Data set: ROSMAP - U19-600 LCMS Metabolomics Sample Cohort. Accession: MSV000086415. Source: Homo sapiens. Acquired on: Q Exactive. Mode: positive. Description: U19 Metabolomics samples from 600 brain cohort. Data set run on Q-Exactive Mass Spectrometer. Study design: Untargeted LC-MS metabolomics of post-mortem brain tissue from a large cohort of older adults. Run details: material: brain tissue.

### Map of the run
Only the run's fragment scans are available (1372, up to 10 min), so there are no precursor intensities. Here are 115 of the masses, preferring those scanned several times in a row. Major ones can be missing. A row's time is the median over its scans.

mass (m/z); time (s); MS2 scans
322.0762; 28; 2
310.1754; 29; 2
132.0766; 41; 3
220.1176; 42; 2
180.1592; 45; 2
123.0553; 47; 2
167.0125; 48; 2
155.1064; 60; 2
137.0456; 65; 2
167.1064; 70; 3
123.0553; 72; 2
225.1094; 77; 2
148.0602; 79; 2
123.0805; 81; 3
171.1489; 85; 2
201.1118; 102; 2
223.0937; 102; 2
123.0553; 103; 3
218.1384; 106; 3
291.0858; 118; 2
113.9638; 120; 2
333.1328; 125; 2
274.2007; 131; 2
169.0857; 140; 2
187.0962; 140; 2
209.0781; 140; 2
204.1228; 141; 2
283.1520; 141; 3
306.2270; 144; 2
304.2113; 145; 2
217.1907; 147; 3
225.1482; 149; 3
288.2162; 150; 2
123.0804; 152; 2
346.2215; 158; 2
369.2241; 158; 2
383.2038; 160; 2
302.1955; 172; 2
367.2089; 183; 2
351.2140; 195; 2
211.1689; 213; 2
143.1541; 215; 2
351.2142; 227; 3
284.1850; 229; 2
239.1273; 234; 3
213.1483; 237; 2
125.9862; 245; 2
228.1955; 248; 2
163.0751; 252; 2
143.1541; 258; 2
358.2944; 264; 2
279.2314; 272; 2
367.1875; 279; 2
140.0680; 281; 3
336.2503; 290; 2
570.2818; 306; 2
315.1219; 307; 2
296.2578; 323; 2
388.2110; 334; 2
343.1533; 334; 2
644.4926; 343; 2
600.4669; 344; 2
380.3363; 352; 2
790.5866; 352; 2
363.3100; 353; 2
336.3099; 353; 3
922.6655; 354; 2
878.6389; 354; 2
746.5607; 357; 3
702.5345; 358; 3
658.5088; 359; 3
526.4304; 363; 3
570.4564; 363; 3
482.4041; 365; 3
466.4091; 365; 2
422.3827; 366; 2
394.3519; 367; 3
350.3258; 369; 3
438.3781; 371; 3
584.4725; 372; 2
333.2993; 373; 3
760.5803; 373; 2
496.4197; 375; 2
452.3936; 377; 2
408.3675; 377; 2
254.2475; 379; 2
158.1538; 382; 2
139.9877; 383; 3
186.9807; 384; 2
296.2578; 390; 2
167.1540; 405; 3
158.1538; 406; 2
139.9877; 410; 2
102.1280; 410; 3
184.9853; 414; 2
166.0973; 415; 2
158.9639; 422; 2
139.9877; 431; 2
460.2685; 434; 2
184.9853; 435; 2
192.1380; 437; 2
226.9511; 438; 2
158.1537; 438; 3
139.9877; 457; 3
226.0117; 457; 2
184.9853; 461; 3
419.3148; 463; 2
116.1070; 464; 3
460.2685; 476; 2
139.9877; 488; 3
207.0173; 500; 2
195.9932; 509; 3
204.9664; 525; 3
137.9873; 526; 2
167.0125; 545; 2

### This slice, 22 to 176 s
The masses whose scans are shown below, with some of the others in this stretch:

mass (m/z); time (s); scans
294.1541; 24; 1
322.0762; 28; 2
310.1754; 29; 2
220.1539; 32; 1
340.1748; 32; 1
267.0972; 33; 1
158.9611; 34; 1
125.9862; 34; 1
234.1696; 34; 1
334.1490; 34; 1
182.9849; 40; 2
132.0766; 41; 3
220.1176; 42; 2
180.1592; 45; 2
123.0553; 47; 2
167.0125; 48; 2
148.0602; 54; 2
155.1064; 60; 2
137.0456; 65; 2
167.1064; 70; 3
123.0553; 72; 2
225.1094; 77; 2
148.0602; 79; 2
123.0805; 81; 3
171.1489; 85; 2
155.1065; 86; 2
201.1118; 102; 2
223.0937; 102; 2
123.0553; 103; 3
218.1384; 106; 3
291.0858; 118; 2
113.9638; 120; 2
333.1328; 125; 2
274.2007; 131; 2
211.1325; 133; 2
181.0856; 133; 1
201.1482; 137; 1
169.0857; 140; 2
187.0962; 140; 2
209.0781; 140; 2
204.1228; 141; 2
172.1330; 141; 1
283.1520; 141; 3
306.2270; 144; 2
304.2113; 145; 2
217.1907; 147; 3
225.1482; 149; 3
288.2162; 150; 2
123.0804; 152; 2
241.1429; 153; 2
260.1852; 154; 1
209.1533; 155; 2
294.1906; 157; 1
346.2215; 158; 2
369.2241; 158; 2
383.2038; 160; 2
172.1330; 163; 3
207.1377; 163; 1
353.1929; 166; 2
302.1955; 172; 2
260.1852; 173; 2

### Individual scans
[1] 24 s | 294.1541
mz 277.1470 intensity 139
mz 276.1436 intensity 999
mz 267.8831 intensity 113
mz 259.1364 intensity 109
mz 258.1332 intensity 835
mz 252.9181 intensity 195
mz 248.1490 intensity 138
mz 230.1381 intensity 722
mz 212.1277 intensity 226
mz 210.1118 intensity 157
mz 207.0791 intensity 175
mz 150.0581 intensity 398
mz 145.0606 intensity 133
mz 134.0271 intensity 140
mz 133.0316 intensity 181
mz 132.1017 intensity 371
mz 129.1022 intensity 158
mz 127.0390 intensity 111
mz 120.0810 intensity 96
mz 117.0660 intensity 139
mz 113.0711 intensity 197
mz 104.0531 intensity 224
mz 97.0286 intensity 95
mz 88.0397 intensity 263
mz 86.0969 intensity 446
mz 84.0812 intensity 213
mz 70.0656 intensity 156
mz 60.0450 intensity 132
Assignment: Ion formula C12H24NO7+; adduct and structure open.
Fragment ions:
m/z 276.1436 C12H22NO6+ (H2O lost)
m/z 258.1332 C12H20NO5+ (2 H2O lost)
m/z 248.1490 C11H22NO5+ (CH2O2 lost)
m/z 230.1381 C11H20NO4+ (CH2O2 + H2O lost)
m/z 212.1277 C11H18NO3+
m/z 210.1118 C11H16NO3+
m/z 132.1017 C6H14NO2+
m/z 127.0390 C6H7O3+
m/z 120.0810 C8H10N+
m/z 97.0286 C5H5O2+
m/z 88.0397 C3H6NO2+
m/z 86.0969 C5H12N+
m/z 84.0812 C5H10N+
m/z 70.0656 C4H8N+
m/z 60.0450 C2H6NO+

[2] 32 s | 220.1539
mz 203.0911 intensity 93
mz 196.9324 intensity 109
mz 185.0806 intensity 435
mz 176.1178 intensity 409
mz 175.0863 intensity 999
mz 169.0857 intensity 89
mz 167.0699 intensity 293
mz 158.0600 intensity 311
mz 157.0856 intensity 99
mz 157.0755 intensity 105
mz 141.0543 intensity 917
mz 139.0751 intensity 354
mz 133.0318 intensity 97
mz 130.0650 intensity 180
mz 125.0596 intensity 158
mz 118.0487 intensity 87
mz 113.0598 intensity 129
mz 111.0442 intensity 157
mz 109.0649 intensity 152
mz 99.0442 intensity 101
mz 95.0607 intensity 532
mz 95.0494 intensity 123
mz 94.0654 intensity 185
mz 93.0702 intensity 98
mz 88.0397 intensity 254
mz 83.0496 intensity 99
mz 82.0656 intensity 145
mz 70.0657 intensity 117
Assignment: Ion formula C10H22NO4+; adduct and structure open. A better scan would help confirm this. Much of the strong signal is not assigned to this ion.

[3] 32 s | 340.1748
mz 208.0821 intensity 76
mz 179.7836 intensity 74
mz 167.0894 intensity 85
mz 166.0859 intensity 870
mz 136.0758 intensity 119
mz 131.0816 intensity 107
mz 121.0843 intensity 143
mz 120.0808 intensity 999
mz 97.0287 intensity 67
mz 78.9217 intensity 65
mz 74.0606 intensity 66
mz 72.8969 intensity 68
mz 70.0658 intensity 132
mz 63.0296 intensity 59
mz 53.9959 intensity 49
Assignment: Best ion formula, uncertain: C17H26NO6+.
Fragment ions:
m/z 208.0821 C7H14NO6+
m/z 166.0859 C9H12NO2+
m/z 136.0758 C8H10NO+
m/z 120.0808 C8H10N+
m/z 97.0287 C5H5O2+
m/z 74.0606 C3H8NO+
m/z 70.0658 C4H8N+

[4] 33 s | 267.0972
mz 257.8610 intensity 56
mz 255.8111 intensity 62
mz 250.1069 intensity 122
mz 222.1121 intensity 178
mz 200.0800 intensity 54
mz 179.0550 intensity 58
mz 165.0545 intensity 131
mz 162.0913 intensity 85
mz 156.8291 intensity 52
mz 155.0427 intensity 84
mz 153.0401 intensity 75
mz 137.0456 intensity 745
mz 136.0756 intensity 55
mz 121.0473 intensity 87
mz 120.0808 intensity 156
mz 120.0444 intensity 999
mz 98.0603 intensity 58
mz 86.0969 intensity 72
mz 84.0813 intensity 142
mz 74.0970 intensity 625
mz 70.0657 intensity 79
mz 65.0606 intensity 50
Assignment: Likely formula C12H14N2O5 ([M+H]+, ion C12H15N2O5+).

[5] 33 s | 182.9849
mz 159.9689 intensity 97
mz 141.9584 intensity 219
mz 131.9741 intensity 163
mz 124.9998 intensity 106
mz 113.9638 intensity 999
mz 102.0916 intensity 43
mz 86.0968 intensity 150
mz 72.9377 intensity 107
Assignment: Likely inorganic or metal-containing ion.

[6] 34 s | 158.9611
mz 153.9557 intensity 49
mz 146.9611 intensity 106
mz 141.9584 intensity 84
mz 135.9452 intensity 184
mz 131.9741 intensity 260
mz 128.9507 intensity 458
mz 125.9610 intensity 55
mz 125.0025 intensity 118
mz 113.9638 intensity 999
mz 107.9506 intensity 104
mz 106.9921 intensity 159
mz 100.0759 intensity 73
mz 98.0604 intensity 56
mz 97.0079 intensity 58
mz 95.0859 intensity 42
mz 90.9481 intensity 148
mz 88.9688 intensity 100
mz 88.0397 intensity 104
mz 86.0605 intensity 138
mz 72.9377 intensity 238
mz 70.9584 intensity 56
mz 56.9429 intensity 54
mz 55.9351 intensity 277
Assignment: Likely inorganic or metal-containing ion.

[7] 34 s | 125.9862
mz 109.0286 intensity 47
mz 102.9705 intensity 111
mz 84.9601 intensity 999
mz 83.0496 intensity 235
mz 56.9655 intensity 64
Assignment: Reads as calcium adduct ion (CaC3H4NO2+).

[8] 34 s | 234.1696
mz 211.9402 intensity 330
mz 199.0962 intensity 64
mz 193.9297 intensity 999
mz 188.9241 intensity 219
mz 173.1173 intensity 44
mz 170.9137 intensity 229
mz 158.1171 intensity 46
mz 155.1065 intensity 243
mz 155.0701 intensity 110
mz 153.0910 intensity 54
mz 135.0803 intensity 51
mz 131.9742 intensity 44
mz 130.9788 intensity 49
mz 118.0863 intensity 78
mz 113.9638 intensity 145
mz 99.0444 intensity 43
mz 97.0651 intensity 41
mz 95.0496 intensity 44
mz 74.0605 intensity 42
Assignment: Best ion formula, uncertain: C11H24NO4+. A better scan would help confirm this. Much of the strong signal is not assigned to this ion.

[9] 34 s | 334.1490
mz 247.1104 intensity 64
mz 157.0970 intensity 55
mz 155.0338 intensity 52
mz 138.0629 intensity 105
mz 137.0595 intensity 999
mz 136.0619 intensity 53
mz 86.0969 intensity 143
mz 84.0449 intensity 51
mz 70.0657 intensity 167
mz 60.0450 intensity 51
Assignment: Tentatively vanilloloside, COc1cc(CO)ccc1OC1OC(CO)C(O)C(O)C1O or a related isomer (C14H20O8, [M+NH4]+). Likely class: Organooxygen compounds.
Fragment ions:
m/z 155.0338 C7H7O4+
m/z 137.0595 C8H9O2+

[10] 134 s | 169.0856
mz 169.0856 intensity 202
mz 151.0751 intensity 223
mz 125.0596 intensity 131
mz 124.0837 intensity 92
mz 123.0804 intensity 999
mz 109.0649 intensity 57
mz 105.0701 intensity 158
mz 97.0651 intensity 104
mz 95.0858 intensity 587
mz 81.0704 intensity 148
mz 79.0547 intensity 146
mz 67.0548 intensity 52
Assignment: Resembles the [M+H]+ spectrum of Terrein (CCCC1CC(=O)C(=O)C1=O, m/z 155.0703); the precursor differs by +CH2. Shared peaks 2, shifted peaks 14. Likely C9H12O3, observed as [M+H]+. Likely change: one more CH2 (methylated form or homolog). The scaffold is a hypothesis.
Fragment ions:
m/z 169.0856 precursor
m/z 151.0751 C9H11O2+ (H2O lost)
m/z 125.0596 C7H9O2+ (C2H4O lost)
m/z 123.0804 C8H11O+ (CH2O2 lost)
m/z 109.0649 C7H9O+ (C2H4O2 lost)
m/z 105.0701 C8H9+ (CH2O2 + H2O lost)
m/z 97.0651 C6H9O+ (C3H4O2 lost)
m/z 95.0858 C7H11+ (C2H2O3 lost)
m/z 81.0704 C6H9+ (C3H4O3 lost)
m/z 79.0547 C6H7+ (C3H6O3 lost)
m/z 67.0548 C5H7+

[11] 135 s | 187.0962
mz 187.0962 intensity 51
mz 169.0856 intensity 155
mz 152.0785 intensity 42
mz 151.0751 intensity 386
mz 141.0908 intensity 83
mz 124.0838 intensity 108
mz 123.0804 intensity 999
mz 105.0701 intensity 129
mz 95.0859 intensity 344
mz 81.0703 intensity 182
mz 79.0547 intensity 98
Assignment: Ion formula C9H15O4+; adduct and structure open.
Fragment ions:
m/z 187.0962 precursor
m/z 169.0856 C9H13O3+ (H2O lost)
m/z 151.0751 C9H11O2+ (2 H2O lost)
m/z 141.0908 C8H13O2+ (CH2O2 lost)
m/z 123.0804 C8H11O+ (CH2O2 + H2O lost)
m/z 105.0701 C8H9+
m/z 95.0859 C7H11+ (C2H4O4 lost)
m/z 81.0703 C6H9+
m/z 79.0547 C6H7+

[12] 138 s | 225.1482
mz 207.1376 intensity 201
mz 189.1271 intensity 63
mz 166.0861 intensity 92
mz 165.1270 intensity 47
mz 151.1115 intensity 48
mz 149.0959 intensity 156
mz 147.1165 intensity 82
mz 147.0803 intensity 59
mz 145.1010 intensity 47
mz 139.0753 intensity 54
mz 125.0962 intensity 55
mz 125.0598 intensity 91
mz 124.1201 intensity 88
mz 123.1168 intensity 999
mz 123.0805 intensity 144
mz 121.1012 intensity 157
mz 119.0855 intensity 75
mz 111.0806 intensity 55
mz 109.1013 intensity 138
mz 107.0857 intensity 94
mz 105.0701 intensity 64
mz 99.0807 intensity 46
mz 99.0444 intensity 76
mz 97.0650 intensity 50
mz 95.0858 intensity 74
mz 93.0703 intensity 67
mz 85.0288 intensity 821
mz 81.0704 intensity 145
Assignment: Ion formula C13H21O3+; adduct and structure open.
Fragment ions:
m/z 207.1376 C13H19O2+ (H2O lost)
m/z 189.1271 C13H17O+ (2 H2O lost)
m/z 165.1270 C11H17O+ (C2H4O2 lost)
m/z 151.1115 C10H15O+ (C3H6O2 lost)
m/z 149.0959 C10H13O+ (C3H8O2 lost)
m/z 147.1165 C11H15+ (C2H6O3 lost)
m/z 147.0803 C10H11O+
m/z 145.1010 C11H13+
m/z 139.0753 C8H11O2+ (C5H10O lost)
m/z 125.0962 C8H13O+
m/z 125.0598 C7H9O2+
m/z 123.1168 C9H15+
m/z 123.0805 C8H11O+
m/z 121.1012 C9H13+
m/z 119.0855 C9H11+
m/z 111.0806 C7H11O+
m/z 109.1013 C8H13+
m/z 107.0857 C8H11+
m/z 105.0701 C8H9+
m/z 99.0807 C6H11O+
m/z 99.0444 C5H7O2+
m/z 97.0650 C6H9O+
m/z 95.0858 C7H11+
m/z 93.0703 C7H9+
m/z 85.0288 C4H5O2+
m/z 81.0704 C6H9+

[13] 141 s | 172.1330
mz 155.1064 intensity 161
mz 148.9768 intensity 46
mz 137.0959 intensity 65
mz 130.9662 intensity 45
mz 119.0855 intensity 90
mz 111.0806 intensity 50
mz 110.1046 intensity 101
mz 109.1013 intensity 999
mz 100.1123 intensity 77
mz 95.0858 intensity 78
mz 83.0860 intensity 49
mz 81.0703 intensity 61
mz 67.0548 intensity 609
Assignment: Likely formula C9H14O2 ([M+NH4]+, ion C9H18NO2+).
Fragment ions:
m/z 155.1064 C9H15O2+ (NH3 lost)
m/z 137.0959 C9H13O+ (H2O + NH3 lost)
m/z 119.0855 C9H11+ (2 H2O + NH3 lost)
m/z 111.0806 C7H11O+ (C2H7NO lost)
m/z 109.1013 C8H13+ (CH5NO2 lost)
m/z 95.0858 C7H11+ (C2H7NO2 lost)
m/z 83.0860 C6H11+ (C3H7NO2 lost)
m/z 81.0703 C6H9+ (C3H9NO2 lost)
m/z 67.0548 C5H7+

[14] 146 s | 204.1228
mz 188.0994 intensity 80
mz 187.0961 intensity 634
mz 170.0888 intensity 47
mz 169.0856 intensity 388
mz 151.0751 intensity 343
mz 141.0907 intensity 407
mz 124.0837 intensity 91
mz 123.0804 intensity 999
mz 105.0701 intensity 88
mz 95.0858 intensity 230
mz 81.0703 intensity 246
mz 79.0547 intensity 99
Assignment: Ion formula C9H18NO4+; adduct and structure open.
Fragment ions:
m/z 187.0961 C9H15O4+ (NH3 lost)
m/z 169.0856 C9H13O3+ (H2O + NH3 lost)
m/z 151.0751 C9H11O2+ (2 H2O + NH3 lost)
m/z 141.0907 C8H13O2+ (CH5NO2 lost)
m/z 123.0804 C8H11O+
m/z 105.0701 C8H9+
m/z 95.0858 C7H11+
m/z 81.0703 C6H9+
m/z 79.0547 C6H7+

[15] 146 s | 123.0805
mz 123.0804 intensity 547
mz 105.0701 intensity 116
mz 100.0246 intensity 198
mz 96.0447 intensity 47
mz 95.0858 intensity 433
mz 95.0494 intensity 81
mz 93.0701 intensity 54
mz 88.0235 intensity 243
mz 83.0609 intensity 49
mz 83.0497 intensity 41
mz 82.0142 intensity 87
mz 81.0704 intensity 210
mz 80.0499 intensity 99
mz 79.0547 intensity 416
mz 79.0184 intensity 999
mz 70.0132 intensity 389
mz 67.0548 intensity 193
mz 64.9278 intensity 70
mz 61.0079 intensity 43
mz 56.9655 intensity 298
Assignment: Likely formula C8H10O ([M+H]+, ion C8H11O+).
Fragment ions:
m/z 123.0804 precursor
m/z 105.0701 C8H9+ (H2O lost)
m/z 95.0858 C7H11+ (CO lost)
m/z 95.0494 C6H7O+ (C2H4 lost)
m/z 93.0701 C7H9+ (CH2O lost)
m/z 83.0497 C5H7O+ (C3H4 lost)
m/z 81.0704 C6H9+ (C2H2O lost)
m/z 79.0547 C6H7+ (C2H4O lost)
m/z 79.0184 C5H3O+ (C3H8 lost)
m/z 67.0548 C5H7+ (C3H4O lost)

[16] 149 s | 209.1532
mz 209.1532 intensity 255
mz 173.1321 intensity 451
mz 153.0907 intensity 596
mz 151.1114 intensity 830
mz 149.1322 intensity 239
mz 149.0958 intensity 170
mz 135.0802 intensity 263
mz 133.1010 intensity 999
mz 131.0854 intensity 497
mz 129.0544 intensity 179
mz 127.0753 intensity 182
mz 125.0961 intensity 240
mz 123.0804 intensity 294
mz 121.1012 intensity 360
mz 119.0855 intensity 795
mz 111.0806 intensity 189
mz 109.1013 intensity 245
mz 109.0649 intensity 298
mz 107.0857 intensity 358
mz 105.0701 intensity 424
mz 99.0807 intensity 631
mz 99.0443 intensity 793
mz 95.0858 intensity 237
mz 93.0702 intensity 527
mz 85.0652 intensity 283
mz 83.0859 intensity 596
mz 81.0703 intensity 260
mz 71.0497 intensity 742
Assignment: Ion formula C13H21O2+; adduct and structure open.
Fragment ions:
m/z 209.1532 precursor
m/z 173.1321 C13H17+ (2 H2O lost)
m/z 153.0907 C9H13O2+ (C4H8 lost)
m/z 151.1114 C10H15O+ (C3H6O lost)
m/z 149.1322 C11H17+ (C2H4O2 lost)
m/z 149.0958 C10H13O+ (C3H8O lost)
m/z 135.0802 C9H11O+ (C4H10O lost)
m/z 133.1010 C10H13+ (C3H8O2 lost)
m/z 131.0854 C10H11+
m/z 127.0753 C7H11O2+ (C6H10 lost)
m/z 125.0961 C8H13O+ (C5H8O lost)
m/z 123.0804 C8H11O+ (C5H10O lost)
m/z 121.1012 C9H13+ (C4H8O2 lost)
m/z 119.0855 C9H11+ (C4H10O2 lost)
m/z 111.0806 C7H11O+ (C6H10O lost)
m/z 109.1013 C8H13+
m/z 109.0649 C7H9O+
m/z 107.0857 C8H11+
m/z 105.0701 C8H9+
m/z 99.0807 C6H11O+
m/z 99.0443 C5H7O2+
m/z 95.0858 C7H11+
m/z 93.0702 C7H9+
m/z 85.0652 C5H9O+
m/z 83.0859 C6H11+
m/z 81.0703 C6H9+
m/z 71.0497 C4H7O+

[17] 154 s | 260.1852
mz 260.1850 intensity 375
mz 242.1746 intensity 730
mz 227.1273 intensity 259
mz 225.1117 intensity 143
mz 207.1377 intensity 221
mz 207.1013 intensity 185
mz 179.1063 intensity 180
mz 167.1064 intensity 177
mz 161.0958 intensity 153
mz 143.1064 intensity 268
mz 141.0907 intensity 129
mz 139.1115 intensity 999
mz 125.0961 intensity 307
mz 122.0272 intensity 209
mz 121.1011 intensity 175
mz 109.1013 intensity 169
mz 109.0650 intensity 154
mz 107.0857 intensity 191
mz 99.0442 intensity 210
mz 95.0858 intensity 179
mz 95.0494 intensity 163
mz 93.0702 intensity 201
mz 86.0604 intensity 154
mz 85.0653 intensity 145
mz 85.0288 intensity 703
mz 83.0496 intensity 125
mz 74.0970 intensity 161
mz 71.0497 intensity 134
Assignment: Ion formula C13H26NO4+; adduct and structure open.
Fragment ions:
m/z 260.1850 precursor
m/z 242.1746 C13H24NO3+ (H2O lost)
m/z 207.1377 C13H19O2+ (2 H2O + NH3 lost)
m/z 179.1063 C11H15O2+
m/z 167.1064 C10H15O2+
m/z 161.0958 C11H13O+
m/z 143.1064 C8H15O2+
m/z 141.0907 C8H13O2+
m/z 139.1115 C9H15O+
m/z 125.0961 C8H13O+
m/z 121.1011 C9H13+
m/z 109.1013 C8H13+
m/z 109.0650 C7H9O+
m/z 107.0857 C8H11+
m/z 99.0442 C5H7O2+
m/z 95.0858 C7H11+
m/z 95.0494 C6H7O+
m/z 93.0702 C7H9+
m/z 85.0653 C5H9O+
m/z 85.0288 C4H5O2+
m/z 83.0496 C5H7O+
m/z 71.0497 C4H7O+

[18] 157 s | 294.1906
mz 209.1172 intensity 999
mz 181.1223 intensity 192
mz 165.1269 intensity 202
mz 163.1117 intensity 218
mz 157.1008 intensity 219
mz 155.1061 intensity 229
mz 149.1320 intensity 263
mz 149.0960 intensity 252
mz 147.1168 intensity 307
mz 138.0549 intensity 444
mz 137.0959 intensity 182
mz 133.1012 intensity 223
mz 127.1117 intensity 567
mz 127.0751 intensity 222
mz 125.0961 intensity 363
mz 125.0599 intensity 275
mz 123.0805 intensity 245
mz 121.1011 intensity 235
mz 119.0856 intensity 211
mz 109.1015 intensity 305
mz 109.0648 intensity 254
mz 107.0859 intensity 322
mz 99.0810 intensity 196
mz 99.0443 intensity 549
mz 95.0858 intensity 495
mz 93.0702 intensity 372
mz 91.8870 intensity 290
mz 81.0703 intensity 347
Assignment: Ion formula C13H28NO6+; adduct and structure open.
Fragment ions:
m/z 209.1172 C12H17O3+
m/z 181.1223 C11H17O2+
m/z 165.1269 C11H17O+
m/z 163.1117 C11H15O+
m/z 157.1008 C12H13+
m/z 155.1061 C9H15O2+
m/z 149.1320 C11H17+
m/z 149.0960 C10H13O+
m/z 147.1168 C11H15+
m/z 137.0959 C9H13O+
m/z 133.1012 C10H13+
m/z 127.1117 C8H15O+
m/z 127.0751 C7H11O2+
m/z 125.0961 C8H13O+
m/z 125.0599 C7H9O2+
m/z 123.0805 C8H11O+
m/z 121.1011 C9H13+
m/z 119.0856 C9H11+
m/z 109.1015 C8H13+
m/z 109.0648 C7H9O+
m/z 107.0859 C8H11+
m/z 99.0810 C6H11O+
m/z 99.0443 C5H7O2+
m/z 95.0858 C7H11+
m/z 93.0702 C7H9+
m/z 81.0703 C6H9+

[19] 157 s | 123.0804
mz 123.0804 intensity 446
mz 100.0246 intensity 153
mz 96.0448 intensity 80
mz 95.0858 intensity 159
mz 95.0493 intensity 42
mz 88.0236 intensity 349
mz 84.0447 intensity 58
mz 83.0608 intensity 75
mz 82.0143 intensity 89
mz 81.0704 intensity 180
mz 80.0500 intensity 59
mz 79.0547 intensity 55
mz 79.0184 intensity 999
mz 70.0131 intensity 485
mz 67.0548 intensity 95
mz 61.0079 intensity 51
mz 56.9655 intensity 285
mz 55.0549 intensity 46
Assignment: Likely formula C8H10O ([M+H]+, ion C8H11O+).
Fragment ions:
m/z 123.0804 precursor
m/z 95.0858 C7H11+ (CO lost)
m/z 95.0493 C6H7O+ (C2H4 lost)
m/z 81.0704 C6H9+ (C2H2O lost)
m/z 79.0547 C6H7+ (C2H4O lost)
m/z 79.0184 C5H3O+ (C3H8 lost)
m/z 67.0548 C5H7+ (C3H4O lost)
m/z 55.0549 C4H7+ (C4H4O lost)

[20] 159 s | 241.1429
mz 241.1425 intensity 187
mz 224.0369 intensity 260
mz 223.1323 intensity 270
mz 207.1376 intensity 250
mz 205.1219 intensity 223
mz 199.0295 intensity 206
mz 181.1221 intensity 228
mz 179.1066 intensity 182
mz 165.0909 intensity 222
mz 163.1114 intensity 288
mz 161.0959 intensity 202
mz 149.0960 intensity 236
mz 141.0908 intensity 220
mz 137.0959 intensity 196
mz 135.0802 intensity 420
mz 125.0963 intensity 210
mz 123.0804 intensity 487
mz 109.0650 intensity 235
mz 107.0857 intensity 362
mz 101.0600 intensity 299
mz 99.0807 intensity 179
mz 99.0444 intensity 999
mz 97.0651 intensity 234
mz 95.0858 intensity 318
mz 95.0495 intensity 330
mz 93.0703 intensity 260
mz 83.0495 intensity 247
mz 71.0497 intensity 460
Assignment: Ion formula C13H21O4+; adduct and structure open.
Fragment ions:
m/z 241.1425 precursor
m/z 223.1323 C13H19O3+ (H2O lost)
m/z 205.1219 C13H17O2+ (2 H2O lost)
m/z 181.1221 C11H17O2+ (C2H4O2 lost)
m/z 179.1066 C11H15O2+ (C2H6O2 lost)
m/z 165.0909 C10H13O2+ (C3H8O2 lost)
m/z 163.1114 C11H15O+ (C2H6O3 lost)
m/z 161.0959 C11H13O+
m/z 149.0960 C10H13O+ (C3H8O3 lost)
m/z 141.0908 C8H13O2+
m/z 137.0959 C9H13O+
m/z 135.0802 C9H11O+
m/z 125.0963 C8H13O+
m/z 123.0804 C8H11O+
m/z 109.0650 C7H9O+
m/z 107.0857 C8H11+
m/z 101.0600 C5H9O2+
m/z 99.0807 C6H11O+
m/z 99.0444 C5H7O2+
m/z 97.0651 C6H9O+
m/z 95.0858 C7H11+
m/z 95.0495 C6H7O+
m/z 93.0703 C7H9+
m/z 83.0495 C5H7O+
m/z 71.0497 C4H7O+
Candidates for C13H20O4 [M+H]+, with the chance of each:
tridecane-2,5,8,11-tetrone, CCC(=O)CCC(=O)CCC(=O)CCC(C)=O, p=10%
tridecane-2,5,8,12-tetrone, CC(=O)CCCC(=O)CCC(=O)CCC(C)=O, p=6%
tridecane-2,5,9,12-tetrone, CC(=O)CCC(=O)CCCC(=O)CCC(C)=O, p=6%
not listed, p=78%

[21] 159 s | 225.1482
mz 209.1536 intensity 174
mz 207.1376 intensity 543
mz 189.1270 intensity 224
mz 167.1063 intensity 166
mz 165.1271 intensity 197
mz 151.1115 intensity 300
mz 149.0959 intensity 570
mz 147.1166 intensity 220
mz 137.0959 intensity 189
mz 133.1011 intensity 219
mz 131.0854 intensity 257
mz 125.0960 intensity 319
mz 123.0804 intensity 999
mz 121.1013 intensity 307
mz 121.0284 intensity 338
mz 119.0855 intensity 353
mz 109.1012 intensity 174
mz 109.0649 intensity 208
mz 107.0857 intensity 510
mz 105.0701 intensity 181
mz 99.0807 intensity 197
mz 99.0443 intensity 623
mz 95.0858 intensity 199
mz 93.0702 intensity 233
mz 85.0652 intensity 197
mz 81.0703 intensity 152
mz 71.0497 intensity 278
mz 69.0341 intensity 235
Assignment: Ion formula C13H21O3+; adduct and structure open.
Fragment ions:
m/z 207.1376 C13H19O2+ (H2O lost)
m/z 189.1270 C13H17O+ (2 H2O lost)
m/z 167.1063 C10H15O2+ (C3H6O lost)
m/z 165.1271 C11H17O+ (C2H4O2 lost)
m/z 151.1115 C10H15O+ (C3H6O2 lost)
m/z 149.0959 C10H13O+ (C3H8O2 lost)
m/z 147.1166 C11H15+ (C2H6O3 lost)
m/z 137.0959 C9H13O+ (C4H8O2 lost)
m/z 133.1011 C10H13+ (C3H8O3 lost)
m/z 131.0854 C10H11+
m/z 125.0960 C8H13O+
m/z 123.0804 C8H11O+
m/z 121.1013 C9H13+
m/z 121.0284 C7H5O2+
m/z 119.0855 C9H11+
m/z 109.1012 C8H13+
m/z 109.0649 C7H9O+
m/z 107.0857 C8H11+
m/z 105.0701 C8H9+
m/z 99.0807 C6H11O+
m/z 99.0443 C5H7O2+
m/z 95.0858 C7H11+
m/z 93.0702 C7H9+
m/z 85.0652 C5H9O+
m/z 81.0703 C6H9+
m/z 71.0497 C4H7O+
m/z 69.0341 C4H5O+

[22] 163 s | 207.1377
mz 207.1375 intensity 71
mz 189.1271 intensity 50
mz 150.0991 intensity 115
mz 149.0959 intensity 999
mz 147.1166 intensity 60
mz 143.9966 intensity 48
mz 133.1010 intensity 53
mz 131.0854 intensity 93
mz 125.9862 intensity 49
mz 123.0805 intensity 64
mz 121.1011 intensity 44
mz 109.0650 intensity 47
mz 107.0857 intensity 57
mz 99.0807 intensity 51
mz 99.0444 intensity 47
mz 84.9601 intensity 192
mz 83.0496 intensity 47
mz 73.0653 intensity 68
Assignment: Ion formula C13H19O2+; adduct and structure open.
Fragment ions:
m/z 207.1375 precursor
m/z 189.1271 C13H17O+ (H2O lost)
m/z 149.0959 C10H13O+ (C3H6O lost)
m/z 147.1166 C11H15+ (C2H4O2 lost)
m/z 133.1010 C10H13+ (C3H6O2 lost)
m/z 131.0854 C10H11+ (C3H8O2 lost)
m/z 123.0805 C8H11O+ (C5H8O lost)
m/z 121.1011 C9H13+ (C4H6O2 lost)
m/z 109.0650 C7H9O+ (C6H10O lost)
m/z 107.0857 C8H11+
m/z 99.0807 C6H11O+
m/z 99.0444 C5H7O2+
m/z 83.0496 C5H7O+
m/z 73.0653 C4H9O+

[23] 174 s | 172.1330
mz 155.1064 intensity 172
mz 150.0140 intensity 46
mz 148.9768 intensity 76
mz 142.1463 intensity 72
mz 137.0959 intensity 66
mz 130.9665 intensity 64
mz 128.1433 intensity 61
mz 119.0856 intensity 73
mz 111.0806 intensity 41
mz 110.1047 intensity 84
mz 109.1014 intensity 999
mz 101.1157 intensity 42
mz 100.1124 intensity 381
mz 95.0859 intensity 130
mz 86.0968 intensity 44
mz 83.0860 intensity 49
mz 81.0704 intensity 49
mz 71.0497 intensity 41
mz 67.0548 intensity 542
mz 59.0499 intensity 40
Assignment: Ion formula C9H18NO2+; adduct and structure open.
Fragment ions:
m/z 155.1064 C9H15O2+ (NH3 lost)
m/z 137.0959 C9H13O+ (H2O + NH3 lost)
m/z 119.0856 C9H11+ (2 H2O + NH3 lost)
m/z 111.0806 C7H11O+ (C2H7NO lost)
m/z 109.1014 C8H13+ (CH5NO2 lost)
m/z 95.0859 C7H11+ (C2H7NO2 lost)
m/z 83.0860 C6H11+ (C3H7NO2 lost)
m/z 81.0704 C6H9+ (C3H9NO2 lost)
m/z 71.0497 C4H7O+
m/z 67.0548 C5H7+
m/z 59.0499 C3H7O+

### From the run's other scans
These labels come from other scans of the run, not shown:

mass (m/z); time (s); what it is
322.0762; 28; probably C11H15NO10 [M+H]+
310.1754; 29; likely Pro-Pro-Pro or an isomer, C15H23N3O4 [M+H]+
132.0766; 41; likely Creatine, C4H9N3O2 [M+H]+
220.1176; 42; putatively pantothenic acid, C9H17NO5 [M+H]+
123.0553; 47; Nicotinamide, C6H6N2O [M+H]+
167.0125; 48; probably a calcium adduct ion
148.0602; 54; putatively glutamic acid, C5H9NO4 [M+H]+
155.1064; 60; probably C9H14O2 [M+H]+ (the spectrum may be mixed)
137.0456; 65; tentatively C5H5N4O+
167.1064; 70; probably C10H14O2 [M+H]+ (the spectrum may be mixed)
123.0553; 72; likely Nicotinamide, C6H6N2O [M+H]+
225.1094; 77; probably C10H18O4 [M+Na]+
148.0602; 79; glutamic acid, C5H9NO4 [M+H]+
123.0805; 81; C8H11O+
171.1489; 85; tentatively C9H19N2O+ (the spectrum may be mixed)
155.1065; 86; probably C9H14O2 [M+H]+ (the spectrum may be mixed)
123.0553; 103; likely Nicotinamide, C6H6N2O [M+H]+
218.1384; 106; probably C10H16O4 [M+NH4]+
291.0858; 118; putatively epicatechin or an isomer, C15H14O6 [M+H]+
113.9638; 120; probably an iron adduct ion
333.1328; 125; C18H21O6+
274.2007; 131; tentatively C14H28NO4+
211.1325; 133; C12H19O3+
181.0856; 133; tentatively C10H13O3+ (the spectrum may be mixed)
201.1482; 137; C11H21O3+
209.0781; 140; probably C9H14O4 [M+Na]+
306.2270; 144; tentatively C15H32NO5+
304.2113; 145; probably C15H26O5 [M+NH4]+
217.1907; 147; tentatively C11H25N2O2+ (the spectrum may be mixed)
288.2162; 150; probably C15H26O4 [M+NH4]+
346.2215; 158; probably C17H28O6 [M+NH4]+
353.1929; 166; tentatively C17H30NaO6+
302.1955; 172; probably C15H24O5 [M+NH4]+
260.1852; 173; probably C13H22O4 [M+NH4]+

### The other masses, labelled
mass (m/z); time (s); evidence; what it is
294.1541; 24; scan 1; C12H24NO7+
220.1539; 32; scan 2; probably C10H22NO4+ (the spectrum may be mixed)
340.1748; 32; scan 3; tentatively C17H26NO6+
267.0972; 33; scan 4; probably C12H14N2O5 [M+H]+
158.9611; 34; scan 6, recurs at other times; probably an inorganic or metal-containing ion (perhaps background, or a peak's tail)
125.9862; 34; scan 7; probably a calcium adduct ion
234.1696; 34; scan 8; tentatively C11H24NO4+ (the spectrum may be mixed)
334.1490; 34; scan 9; tentatively vanilloloside or an isomer, C14H20O8 [M+NH4]+
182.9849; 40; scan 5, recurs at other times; probably an inorganic or metal-containing ion (perhaps background, or a peak's tail)
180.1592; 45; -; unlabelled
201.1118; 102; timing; probably [M+H]+ of the molecule that gives 218.1384 (C10H16O4)
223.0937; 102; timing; probably [M+Na]+ of the molecule that gives 218.1384 (C10H16O4)
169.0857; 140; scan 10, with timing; probably [M+H-H2O]+ of the molecule that gives 209.0781 (C9H14O4)
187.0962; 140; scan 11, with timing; probably [M+H]+ of the molecule that gives 209.0781 (C9H14O4)
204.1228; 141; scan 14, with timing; probably [M+NH4]+ of the molecule that gives 209.0781 (C9H14O4)
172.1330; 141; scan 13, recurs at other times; probably C9H14O2 [M+NH4]+ (perhaps background, or a peak's tail)
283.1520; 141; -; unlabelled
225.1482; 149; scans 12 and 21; C13H21O3+
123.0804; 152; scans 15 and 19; probably C8H10O [M+H]+
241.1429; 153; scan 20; C13H21O4+
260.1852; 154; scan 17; C13H26NO4+
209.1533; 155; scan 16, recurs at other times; C13H21O2+ (perhaps background, or a peak's tail)
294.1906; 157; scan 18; C13H28NO6+
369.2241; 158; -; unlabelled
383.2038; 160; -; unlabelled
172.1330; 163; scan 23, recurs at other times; C9H18NO2+ (perhaps background, or a peak's tail)
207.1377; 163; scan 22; C13H19O2+

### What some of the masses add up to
- At 106 s, 3 masses probably come from one molecule, C10H16O4: 218.1384 [M+NH4]+, 201.1118 [M+H]+ and 223.0937 [M+Na]+.
- At 140 s, 4 masses probably come from one molecule, C9H14O4: 209.0781 [M+Na]+, 187.0962 [M+H]+, 204.1228 [M+NH4]+ and 169.0857 [M+H-H2O]+.